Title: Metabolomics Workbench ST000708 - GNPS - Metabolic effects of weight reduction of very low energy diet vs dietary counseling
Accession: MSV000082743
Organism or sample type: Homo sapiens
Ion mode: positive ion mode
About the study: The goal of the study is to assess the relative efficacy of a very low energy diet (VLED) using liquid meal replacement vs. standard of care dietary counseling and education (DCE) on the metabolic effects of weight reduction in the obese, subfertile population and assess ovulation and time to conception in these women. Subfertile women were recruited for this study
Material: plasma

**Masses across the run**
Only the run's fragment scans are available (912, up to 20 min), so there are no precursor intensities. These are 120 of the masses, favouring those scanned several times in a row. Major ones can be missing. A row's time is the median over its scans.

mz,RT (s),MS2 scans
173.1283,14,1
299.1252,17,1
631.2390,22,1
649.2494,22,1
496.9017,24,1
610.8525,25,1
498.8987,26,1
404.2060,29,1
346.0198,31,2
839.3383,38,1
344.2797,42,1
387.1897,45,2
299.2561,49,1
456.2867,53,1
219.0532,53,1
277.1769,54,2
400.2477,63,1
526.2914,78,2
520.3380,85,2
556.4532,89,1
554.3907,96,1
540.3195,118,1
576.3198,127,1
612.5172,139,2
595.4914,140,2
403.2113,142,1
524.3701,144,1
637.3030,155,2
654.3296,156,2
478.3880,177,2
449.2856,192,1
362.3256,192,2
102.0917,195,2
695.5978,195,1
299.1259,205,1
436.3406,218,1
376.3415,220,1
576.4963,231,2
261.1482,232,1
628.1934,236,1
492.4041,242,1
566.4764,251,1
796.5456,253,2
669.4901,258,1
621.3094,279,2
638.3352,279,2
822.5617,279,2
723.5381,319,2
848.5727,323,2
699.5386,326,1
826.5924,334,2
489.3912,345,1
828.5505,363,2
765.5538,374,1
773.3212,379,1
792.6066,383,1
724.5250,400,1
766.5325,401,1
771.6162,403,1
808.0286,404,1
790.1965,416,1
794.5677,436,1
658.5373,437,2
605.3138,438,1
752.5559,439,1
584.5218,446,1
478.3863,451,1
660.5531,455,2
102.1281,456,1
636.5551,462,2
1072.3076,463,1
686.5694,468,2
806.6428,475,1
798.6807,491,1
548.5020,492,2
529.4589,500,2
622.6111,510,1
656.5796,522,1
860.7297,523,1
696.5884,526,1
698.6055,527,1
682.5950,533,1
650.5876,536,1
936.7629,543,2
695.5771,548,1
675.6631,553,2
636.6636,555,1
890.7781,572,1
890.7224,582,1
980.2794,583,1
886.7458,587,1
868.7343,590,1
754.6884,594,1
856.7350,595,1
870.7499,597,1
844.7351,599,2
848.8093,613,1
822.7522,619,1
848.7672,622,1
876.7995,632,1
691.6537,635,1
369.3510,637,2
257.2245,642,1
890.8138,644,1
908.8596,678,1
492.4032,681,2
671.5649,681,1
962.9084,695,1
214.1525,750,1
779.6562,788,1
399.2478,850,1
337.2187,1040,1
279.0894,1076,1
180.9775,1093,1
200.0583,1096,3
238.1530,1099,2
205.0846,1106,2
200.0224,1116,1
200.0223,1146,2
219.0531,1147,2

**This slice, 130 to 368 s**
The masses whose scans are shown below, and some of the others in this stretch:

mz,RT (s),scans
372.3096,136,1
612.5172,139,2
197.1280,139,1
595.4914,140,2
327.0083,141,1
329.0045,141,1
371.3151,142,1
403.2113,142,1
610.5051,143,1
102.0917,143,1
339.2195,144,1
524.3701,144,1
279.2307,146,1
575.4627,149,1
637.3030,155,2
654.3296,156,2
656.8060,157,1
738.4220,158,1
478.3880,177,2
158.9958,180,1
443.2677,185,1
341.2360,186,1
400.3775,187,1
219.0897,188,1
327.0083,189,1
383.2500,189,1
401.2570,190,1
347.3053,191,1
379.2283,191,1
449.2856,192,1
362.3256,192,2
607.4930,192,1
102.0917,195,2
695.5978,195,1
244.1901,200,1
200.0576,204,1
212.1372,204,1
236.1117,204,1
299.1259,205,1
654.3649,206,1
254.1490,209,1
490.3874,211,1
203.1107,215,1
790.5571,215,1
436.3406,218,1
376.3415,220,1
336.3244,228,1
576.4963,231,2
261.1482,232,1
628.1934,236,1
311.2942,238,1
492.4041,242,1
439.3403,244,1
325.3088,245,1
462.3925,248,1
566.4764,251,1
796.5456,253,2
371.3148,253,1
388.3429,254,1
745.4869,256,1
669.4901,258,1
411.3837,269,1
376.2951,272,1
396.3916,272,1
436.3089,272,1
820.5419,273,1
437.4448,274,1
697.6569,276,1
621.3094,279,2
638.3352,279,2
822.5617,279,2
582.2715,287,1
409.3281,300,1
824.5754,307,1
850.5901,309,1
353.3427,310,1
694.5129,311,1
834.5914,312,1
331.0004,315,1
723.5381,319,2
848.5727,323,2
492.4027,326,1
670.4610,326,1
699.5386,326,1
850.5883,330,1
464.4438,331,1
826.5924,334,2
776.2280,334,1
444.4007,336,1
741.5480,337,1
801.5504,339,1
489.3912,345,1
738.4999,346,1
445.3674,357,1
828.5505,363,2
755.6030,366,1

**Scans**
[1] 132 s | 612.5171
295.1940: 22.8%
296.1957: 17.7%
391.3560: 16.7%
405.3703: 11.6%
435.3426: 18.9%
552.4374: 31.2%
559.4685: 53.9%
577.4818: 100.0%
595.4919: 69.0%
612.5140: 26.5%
Likely formula C36H66O6 ([M+NH4]+, ion C36H70NO6+). Estimated probability 0.84.
Fragment ions:
  612.5140 precursor
  595.4919 C36H67O6+ (NH3 lost)
  577.4818 C36H65O5+ (H2O + NH3 lost)
  559.4685 C36H63O4+ (2 H2O + NH3 lost)
  552.4374 C33H60O6+•
  405.3703 C27H49O2+
  391.3560 C26H47O2+
  296.1957 C17H28O4+•

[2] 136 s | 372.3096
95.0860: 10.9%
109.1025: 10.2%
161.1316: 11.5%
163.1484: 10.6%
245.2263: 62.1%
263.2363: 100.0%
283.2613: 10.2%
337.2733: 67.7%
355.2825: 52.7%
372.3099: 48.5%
Composition C21H42NO4+; not identified further. Estimated probability 1.00. Class: Fatty Acyls.
Fragment ions:
  372.3099 precursor
  355.2825 C21H39O4+ (NH3 lost)
  337.2733 C21H37O3+ (H2O + NH3 lost)
  283.2613 C18H35O2+ (C3H7NO2 lost)
  263.2363 C18H31O+
  245.2263 C18H29+
  163.1484 C12H19+
  161.1316 C12H17+
  95.0860 C7H11+

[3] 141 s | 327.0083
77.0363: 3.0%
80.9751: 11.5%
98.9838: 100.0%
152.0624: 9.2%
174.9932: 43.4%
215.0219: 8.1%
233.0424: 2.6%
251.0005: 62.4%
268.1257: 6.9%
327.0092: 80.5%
Tentative composition C9H19Cl3O4P+.

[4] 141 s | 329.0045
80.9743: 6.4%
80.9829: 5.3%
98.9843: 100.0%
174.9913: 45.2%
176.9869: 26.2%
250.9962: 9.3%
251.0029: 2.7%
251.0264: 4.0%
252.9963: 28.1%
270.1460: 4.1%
Tentative composition C9H19Cl3O4P+. The selected precursor is its M+2 isotope peak.

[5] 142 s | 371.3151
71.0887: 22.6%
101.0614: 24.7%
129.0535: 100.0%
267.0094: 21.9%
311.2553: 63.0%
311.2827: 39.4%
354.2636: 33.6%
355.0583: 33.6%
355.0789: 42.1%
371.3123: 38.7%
Tentative composition C22H43O4+.

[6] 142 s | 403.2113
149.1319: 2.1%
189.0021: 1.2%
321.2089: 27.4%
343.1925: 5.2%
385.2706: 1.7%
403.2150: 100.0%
Candidate ion formulas, none certain: C24H27N4O2+ 0.14. Small ions: 149.1319 C11H17+.

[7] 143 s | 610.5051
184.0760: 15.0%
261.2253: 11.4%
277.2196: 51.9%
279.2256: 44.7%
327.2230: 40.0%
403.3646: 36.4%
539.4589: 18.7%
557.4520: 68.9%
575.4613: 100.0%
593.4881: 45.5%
Tentative composition C36H68NO6+. This ion alone may not settle the call.

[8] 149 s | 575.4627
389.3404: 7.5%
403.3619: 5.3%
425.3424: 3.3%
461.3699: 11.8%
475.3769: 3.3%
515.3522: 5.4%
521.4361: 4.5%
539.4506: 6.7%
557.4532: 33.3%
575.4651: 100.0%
Tentative composition C36H63O5+. This scan alone may not settle the call. Estimated probability 0.78.
Fragment ions:
  575.4651 precursor
  557.4532 C36H61O4+ (H2O lost)
  521.4361 C36H57O2+ (3 H2O lost)
  475.3769 C30H51O4+
  389.3404 C26H45O2+

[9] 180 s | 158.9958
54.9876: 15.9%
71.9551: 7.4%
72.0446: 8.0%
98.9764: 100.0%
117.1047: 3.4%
Reads as inorganic or metal-containing ion. Estimated probability 0.80.

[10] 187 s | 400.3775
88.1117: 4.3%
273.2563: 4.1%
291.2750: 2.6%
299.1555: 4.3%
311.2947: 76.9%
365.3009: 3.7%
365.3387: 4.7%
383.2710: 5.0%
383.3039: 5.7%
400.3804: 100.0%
Candidate ion formulas, none certain: C24H50NO3+ 0.54. The first would be C24H49NO3 as [M+H]+. Under C24H50NO3+: assigned product ions: 365.3387 C24H45O2+, 311.2947 C20H39O2+, 88.1117 C5H14N+.

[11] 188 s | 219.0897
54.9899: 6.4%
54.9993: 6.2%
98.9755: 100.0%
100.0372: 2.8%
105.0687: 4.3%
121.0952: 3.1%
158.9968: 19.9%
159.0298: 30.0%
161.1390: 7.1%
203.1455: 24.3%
Reads as metal adduct ion. Estimated probability 0.71.

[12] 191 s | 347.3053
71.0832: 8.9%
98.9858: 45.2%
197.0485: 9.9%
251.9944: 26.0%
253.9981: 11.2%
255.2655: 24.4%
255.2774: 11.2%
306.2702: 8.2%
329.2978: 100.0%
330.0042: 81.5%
Tentative composition C22H39N2O+. This scan alone may not settle the call.

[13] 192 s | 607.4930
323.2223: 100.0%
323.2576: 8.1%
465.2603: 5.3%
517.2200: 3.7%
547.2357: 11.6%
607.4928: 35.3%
Candidate ion formulas, none certain: C37H67O6+ 0.20.

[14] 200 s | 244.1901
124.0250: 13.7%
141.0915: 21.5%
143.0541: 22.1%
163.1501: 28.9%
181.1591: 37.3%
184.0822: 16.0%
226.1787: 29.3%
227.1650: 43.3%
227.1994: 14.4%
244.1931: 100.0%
Candidate ion formulas, none certain: C13H26NO3+ 0.86. The first would be C13H25NO3 as [M+H]+. Under C13H26NO3+: fragments: 227.1650 C13H23O3+, 226.1787 C13H24NO2+, 181.1591 C12H21O+, 141.0915 C8H13O2+. Mass differences fit H2O to 226.1787.

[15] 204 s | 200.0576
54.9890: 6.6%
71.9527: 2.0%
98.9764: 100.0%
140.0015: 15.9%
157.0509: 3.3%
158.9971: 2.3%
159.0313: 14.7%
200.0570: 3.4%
Likely calcium adduct ion: CaC7H14NO3+. Estimated probability 0.58.

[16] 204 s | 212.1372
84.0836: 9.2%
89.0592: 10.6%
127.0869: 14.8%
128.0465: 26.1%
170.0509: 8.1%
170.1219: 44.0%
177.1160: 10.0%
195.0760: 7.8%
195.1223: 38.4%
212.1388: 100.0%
Small ions: 89.0592 C4H9O2+.

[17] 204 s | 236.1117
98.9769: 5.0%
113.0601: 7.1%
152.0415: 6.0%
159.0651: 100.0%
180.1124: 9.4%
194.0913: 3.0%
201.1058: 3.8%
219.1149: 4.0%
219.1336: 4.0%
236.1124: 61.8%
Likely triacetin, CC(=O)OCC(COC(C)=O)OC(C)=O or a close isomer (C9H14O6, [M+NH4]+). Estimated probability 0.77.
Ranked candidates for C9H14O6 [M+NH4]+:
  triacetin, CC(=O)OCC(COC(C)=O)OC(C)=O (0.39)
  not listed (0.61)
Fragment ions:
  236.1124 precursor
  159.0651 C7H11O4+ (C2H7NO2 lost)
  113.0601 C6H9O2+

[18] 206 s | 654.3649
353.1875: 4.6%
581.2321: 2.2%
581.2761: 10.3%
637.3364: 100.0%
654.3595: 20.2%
Candidate ion formulas, none certain: C34H56NO9S+ 0.23; C37H52NO9+ 0.10. Mass differences fit NH3 to 637.3364.

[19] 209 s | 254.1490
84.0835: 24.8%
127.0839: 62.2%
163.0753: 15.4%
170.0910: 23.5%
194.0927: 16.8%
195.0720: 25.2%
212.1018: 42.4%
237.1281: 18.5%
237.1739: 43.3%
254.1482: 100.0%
Mass differences fit C3H6 to 212.1018.

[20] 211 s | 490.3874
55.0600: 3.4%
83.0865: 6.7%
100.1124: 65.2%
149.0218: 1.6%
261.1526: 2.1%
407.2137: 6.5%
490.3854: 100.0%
Tentative composition C30H52NO4+. This scan alone may not settle the call. Estimated probability 0.70.
Fragment ions:
  490.3854 precursor
  100.1124 C6H14N+

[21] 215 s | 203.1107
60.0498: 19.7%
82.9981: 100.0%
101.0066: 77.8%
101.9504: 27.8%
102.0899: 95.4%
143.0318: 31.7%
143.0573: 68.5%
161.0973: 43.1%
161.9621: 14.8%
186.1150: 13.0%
No confident match or formula.

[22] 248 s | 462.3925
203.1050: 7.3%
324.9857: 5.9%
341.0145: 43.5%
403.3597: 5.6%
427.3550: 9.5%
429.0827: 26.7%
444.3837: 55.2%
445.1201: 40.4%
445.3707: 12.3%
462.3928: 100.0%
Composition C29H52NO3+; not identified further.

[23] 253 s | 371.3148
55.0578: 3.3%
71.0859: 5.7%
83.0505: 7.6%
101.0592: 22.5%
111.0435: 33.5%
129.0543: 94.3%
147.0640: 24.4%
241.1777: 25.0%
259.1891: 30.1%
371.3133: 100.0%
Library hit: Di(2-ethylhexyl) adipate; C22H42O4; [M+H]+; CCCCC(CC)COC(=O)CCCCC(=O)OCC(CC)CCCC. No standard was run, so an isomer is possible. Class: Fatty Acyls.
Fragment ions:
  371.3133 precursor
  259.1891 C14H27O4+
  147.0640 C6H11O4+
  129.0543 C6H9O3+
  111.0435 C6H7O2+
  101.0592 C5H9O2+
  71.0859 C5H11+

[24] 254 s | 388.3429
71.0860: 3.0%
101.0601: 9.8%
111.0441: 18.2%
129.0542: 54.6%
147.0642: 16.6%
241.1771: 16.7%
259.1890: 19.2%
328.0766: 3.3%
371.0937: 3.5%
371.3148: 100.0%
Elutes with scan 23, and together they fit one molecule, C22H42O4, as [M+H]+ there and [M+NH4]+ here. [M+NH4]+ of C22H42O4, probably Di(2-ethylhexyl) adipate, CCCCC(CC)COC(=O)CCCCC(=O)OCC(CC)CCCC. Estimated probability 0.85. Class: Fatty Acyls.
Ranked candidates for C22H42O4 [M+NH4]+:
  Di(2-ethylhexyl) adipate, CCCCC(CC)COC(=O)CCCCC(=O)OCC(CC)CCCC (0.85)
  Dioctyl adipate, CCCCCCCCOC(=O)CCCCC(=O)OCCCCCCCC (0.07)
  not listed (0.08)
Fragment ions:
  371.3148 C22H43O4+ (NH3 lost)
  259.1890 C14H27O4+
  147.0642 C6H11O4+
  129.0542 C6H9O3+
  111.0441 C6H7O2+
  101.0601 C5H9O2+

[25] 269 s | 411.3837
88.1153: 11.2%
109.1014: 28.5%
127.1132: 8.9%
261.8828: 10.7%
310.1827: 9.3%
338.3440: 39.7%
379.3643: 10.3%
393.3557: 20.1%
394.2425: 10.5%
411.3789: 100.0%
Small ions: 109.1014 C8H13+.

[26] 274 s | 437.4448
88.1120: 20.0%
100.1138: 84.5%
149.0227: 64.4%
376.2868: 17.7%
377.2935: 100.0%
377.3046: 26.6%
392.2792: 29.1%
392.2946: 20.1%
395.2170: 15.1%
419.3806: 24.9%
Composition C28H57N2O+; not identified further. This scan alone may not settle the call.

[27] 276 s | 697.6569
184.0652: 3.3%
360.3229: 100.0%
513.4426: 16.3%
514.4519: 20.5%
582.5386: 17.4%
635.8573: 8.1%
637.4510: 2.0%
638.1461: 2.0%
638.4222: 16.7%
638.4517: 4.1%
Tentative composition C44H86N2NaO2+. This ion alone may not settle the call. Estimated probability 0.86.
Fragment ions:
  360.3229 C22H43NNaO+

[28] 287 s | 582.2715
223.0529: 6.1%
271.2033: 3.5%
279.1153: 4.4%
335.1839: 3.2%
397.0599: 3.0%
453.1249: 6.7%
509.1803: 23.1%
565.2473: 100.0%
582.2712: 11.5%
Tentative composition C29H46NO7P2+. Estimated probability 0.59.
Fragment ions:
  582.2712 precursor
  565.2473 C29H43O7P2+ (NH3 lost)

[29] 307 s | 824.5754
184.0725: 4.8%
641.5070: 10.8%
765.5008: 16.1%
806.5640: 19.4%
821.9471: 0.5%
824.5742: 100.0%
Tentatively the lipid PC 38:5;O (C46H82NO9P, [M+H]+). Estimated probability 0.59.
Fragment ions:
  824.5742 precursor
  806.5640 C46H81NO8P+ (H2O lost)
  765.5008 C43H74O9P+ (C3H9N lost)
  184.0725 C5H15NO4P+

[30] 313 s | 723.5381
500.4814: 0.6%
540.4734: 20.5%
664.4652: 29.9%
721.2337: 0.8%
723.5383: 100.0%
Tentatively the lipid SM 34:2;O2 (C39H77N2O6P, [M+Na]+). Estimated probability 0.55.
Fragment ions:
  723.5383 precursor
  664.4652 C36H68NNaO6P+ (C3H9N lost)

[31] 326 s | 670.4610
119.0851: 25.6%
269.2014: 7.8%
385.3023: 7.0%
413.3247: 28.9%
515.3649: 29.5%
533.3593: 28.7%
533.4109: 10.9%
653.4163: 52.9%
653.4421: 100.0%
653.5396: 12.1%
Tentative composition C40H64NO7+. This scan alone may not settle the call. Estimated probability 0.78.
Ranked candidates for C40H60O7 [M+NH4]+:
  CCCCCCCCCCCCCCCCCC(=O)OCC(O)C1OC(c2ccc(C)cc2)OC2COC(c3ccc(C)cc3)OC21 (0.27)
  not listed (0.73)
Fragment ions:
  653.4421 C40H61O7+ (NH3 lost)
  413.3247 C24H45O5+
  119.0851 C9H11+

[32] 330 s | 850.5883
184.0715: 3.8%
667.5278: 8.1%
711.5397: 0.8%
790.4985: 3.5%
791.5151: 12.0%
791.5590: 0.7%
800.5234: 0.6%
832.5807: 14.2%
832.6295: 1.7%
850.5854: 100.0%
Mass differences fit H2O to 832.5807, C3H9N to 791.5151.

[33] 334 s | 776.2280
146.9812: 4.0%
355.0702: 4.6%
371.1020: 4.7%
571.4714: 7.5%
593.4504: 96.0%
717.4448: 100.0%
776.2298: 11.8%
Reads as siloxane background ion. This scan alone may not settle the call. Estimated probability 0.93.

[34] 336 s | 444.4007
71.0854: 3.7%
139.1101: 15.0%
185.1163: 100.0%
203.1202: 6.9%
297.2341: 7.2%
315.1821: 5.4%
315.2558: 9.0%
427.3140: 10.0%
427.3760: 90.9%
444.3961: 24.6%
Tentative composition C26H54NO4+. This ion alone may not settle the call. Estimated probability 0.57.
Fragment ions:
  427.3760 C26H51O4+ (NH3 lost)
  185.1163 C10H17O3+

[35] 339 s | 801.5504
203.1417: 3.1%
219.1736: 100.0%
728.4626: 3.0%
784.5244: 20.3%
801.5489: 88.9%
Tentatively Irganox 3114, CC(C)(C)c1cc(Cn2c(=O)n(Cc3cc(C(C)(C)C)c(O)c(C(C)(C)C)c3)c(=O)n(Cc3cc(C(C)(C)C)c(O)c(C(C)(C)C)c3)c2=O)cc(C(C)(C)C)c1O (C48H69N3O6, [M+NH4]+). Estimated probability 0.65. Class: Benzene and substituted derivatives.
Ranked candidates for C48H69N3O6 [M+NH4]+:
  Irganox 3114, CC(C)(C)c1cc(Cn2c(=O)n(Cc3cc(C(C)(C)C)c(O)c(C(C)(C)C)c3)c(=O)n(Cc3cc(C(C)(C)C)c(O)c(C(C)(C)C)c3)c2=O)cc(C(C)(C)C)c1O (0.65)
  not listed (0.35)
Fragment ions:
  801.5489 precursor
  784.5244 C48H70N3O6+ (NH3 lost)
  219.1736 C15H23O+

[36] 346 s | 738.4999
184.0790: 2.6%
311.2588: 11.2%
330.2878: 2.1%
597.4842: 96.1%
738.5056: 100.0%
Likely formula C39H74NO8P ([M+Na]+, ion C39H74NNaO8P+). Estimated probability 0.81. Class: Glycerophospholipids.
Fragment ions:
  738.5056 precursor
  311.2588 C19H35O3+

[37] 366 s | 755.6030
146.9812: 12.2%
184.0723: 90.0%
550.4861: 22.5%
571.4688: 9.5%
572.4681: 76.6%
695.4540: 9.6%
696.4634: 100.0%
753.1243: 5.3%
Composition C43H84N2O6P+; not identified further. Estimated probability 0.98. Class: Sphingolipids.
Fragment ions:
  184.0723 C5H15NO4P+

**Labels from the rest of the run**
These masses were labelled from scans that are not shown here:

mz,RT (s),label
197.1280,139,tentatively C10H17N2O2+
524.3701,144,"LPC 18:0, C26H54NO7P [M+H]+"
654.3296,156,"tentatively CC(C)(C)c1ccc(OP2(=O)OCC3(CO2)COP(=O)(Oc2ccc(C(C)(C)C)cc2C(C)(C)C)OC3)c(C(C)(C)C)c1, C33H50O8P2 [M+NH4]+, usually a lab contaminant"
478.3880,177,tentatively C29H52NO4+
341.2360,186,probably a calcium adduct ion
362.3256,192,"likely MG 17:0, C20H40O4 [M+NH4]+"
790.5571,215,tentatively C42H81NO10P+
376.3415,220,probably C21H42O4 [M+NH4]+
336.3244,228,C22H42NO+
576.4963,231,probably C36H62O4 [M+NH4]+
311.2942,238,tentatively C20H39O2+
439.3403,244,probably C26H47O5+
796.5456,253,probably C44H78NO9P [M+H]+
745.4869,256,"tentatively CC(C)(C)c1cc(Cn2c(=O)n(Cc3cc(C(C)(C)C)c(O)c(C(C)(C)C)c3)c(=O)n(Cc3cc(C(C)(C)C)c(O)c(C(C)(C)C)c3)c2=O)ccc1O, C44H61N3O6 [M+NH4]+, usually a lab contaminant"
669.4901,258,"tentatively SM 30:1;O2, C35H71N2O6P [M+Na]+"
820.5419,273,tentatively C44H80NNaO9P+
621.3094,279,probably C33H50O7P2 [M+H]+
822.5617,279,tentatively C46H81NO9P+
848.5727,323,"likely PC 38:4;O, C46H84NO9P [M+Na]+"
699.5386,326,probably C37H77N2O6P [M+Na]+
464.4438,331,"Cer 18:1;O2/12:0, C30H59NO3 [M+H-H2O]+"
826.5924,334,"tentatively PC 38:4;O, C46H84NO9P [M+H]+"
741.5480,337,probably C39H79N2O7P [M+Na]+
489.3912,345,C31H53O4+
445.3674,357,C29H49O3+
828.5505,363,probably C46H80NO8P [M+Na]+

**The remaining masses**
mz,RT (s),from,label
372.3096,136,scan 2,C21H42NO4+
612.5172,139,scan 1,probably C36H66O6 [M+NH4]+
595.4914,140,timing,probably [M+H]+ of the molecule that gives 612.5172 (C36H66O6)
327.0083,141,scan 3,tentatively C9H19Cl3O4P+
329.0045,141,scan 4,perhaps an isotope peak of C9H19Cl3O4P+
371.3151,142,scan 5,tentatively C22H43O4+
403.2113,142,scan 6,not assigned
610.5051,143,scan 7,tentatively C36H68NO6+
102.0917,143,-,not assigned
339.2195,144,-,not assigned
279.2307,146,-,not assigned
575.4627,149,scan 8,tentatively C36H63O5+
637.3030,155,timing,"probably [M+H]+ of the molecule that gives 654.3296 (C33H50O8P2), usually a lab contaminant"
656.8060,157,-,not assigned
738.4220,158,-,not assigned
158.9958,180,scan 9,probably an inorganic or metal-containing ion
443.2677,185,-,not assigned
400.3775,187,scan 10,not assigned
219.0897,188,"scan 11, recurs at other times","probably a metal adduct ion (perhaps background, or a peak's tail)"
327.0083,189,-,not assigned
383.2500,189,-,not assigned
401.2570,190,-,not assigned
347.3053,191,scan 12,tentatively C22H39N2O+
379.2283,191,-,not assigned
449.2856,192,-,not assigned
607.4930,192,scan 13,not assigned
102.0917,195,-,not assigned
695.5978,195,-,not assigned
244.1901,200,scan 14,not assigned
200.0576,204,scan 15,probably a calcium adduct ion
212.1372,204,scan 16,not assigned
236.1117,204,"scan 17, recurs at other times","likely triacetin or an isomer, C9H14O6 [M+NH4]+ (perhaps background, or a peak's tail)"
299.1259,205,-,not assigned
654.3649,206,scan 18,not assigned
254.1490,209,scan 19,not assigned
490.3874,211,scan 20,tentatively C30H52NO4+
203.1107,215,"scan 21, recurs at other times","not assigned (perhaps background, or a peak's tail)"
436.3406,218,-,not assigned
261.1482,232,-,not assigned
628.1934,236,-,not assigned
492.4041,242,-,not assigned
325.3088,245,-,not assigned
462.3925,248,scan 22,probably C29H52NO3+
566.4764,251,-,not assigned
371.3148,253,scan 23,"putatively Di(2-ethylhexyl) adipate, C22H42O4 [M+H]+, usually a lab contaminant"
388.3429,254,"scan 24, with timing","probably [M+NH4]+ of the molecule that gives 371.3148 (putatively Di(2-ethylhexyl) adipate), usually a lab contaminant"
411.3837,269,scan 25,not assigned
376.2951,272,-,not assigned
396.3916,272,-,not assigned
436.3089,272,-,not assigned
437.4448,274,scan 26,probably C28H57N2O+
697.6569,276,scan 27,tentatively C44H86N2NaO2+
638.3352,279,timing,probably [M+NH4]+ of the molecule that gives 621.3094 (C33H50O7P2)
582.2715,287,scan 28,tentatively C29H46NO7P2+
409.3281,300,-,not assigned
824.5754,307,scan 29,"tentatively PC 38:5;O, C46H82NO9P [M+H]+"
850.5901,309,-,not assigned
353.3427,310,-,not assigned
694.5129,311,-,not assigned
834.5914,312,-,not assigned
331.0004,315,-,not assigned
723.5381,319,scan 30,"tentatively SM 34:2;O2, C39H77N2O6P [M+Na]+"
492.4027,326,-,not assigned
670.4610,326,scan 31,tentatively C40H64NO7+
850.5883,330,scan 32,not assigned
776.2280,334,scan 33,probably a siloxane background ion
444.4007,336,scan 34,tentatively C26H54NO4+
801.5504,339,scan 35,"tentatively Irganox 3114, C48H69N3O6 [M+NH4]+, usually a lab contaminant"
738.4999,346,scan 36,probably C39H74NO8P [M+Na]+
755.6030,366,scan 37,C43H84N2O6P+

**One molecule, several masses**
- At 139 s, 2 masses probably come from one molecule, C36H66O6: 612.5172 [M+NH4]+ and 595.4914 [M+H]+.
- At 156 s, 2 masses probably come from one molecule, tentatively CC(C)(C)c1ccc(OP2(=O)OCC3(CO2)COP(=O)(Oc2ccc(C(C)(C)C)cc2C(C)(C)C)OC3)c(C(C)(C)C)c1 (C33H50O8P2), usually a lab contaminant: 654.3296 [M+NH4]+ and 637.3030 [M+H]+.
- At 253 s, 2 masses probably come from one molecule, putatively Di(2-ethylhexyl) adipate (C22H42O4), usually a lab contaminant: 371.3148 [M+H]+ and 388.3429 [M+NH4]+.
- At 279 s, 2 masses probably come from one molecule, C33H50O7P2: 621.3094 [M+H]+ and 638.3352 [M+NH4]+.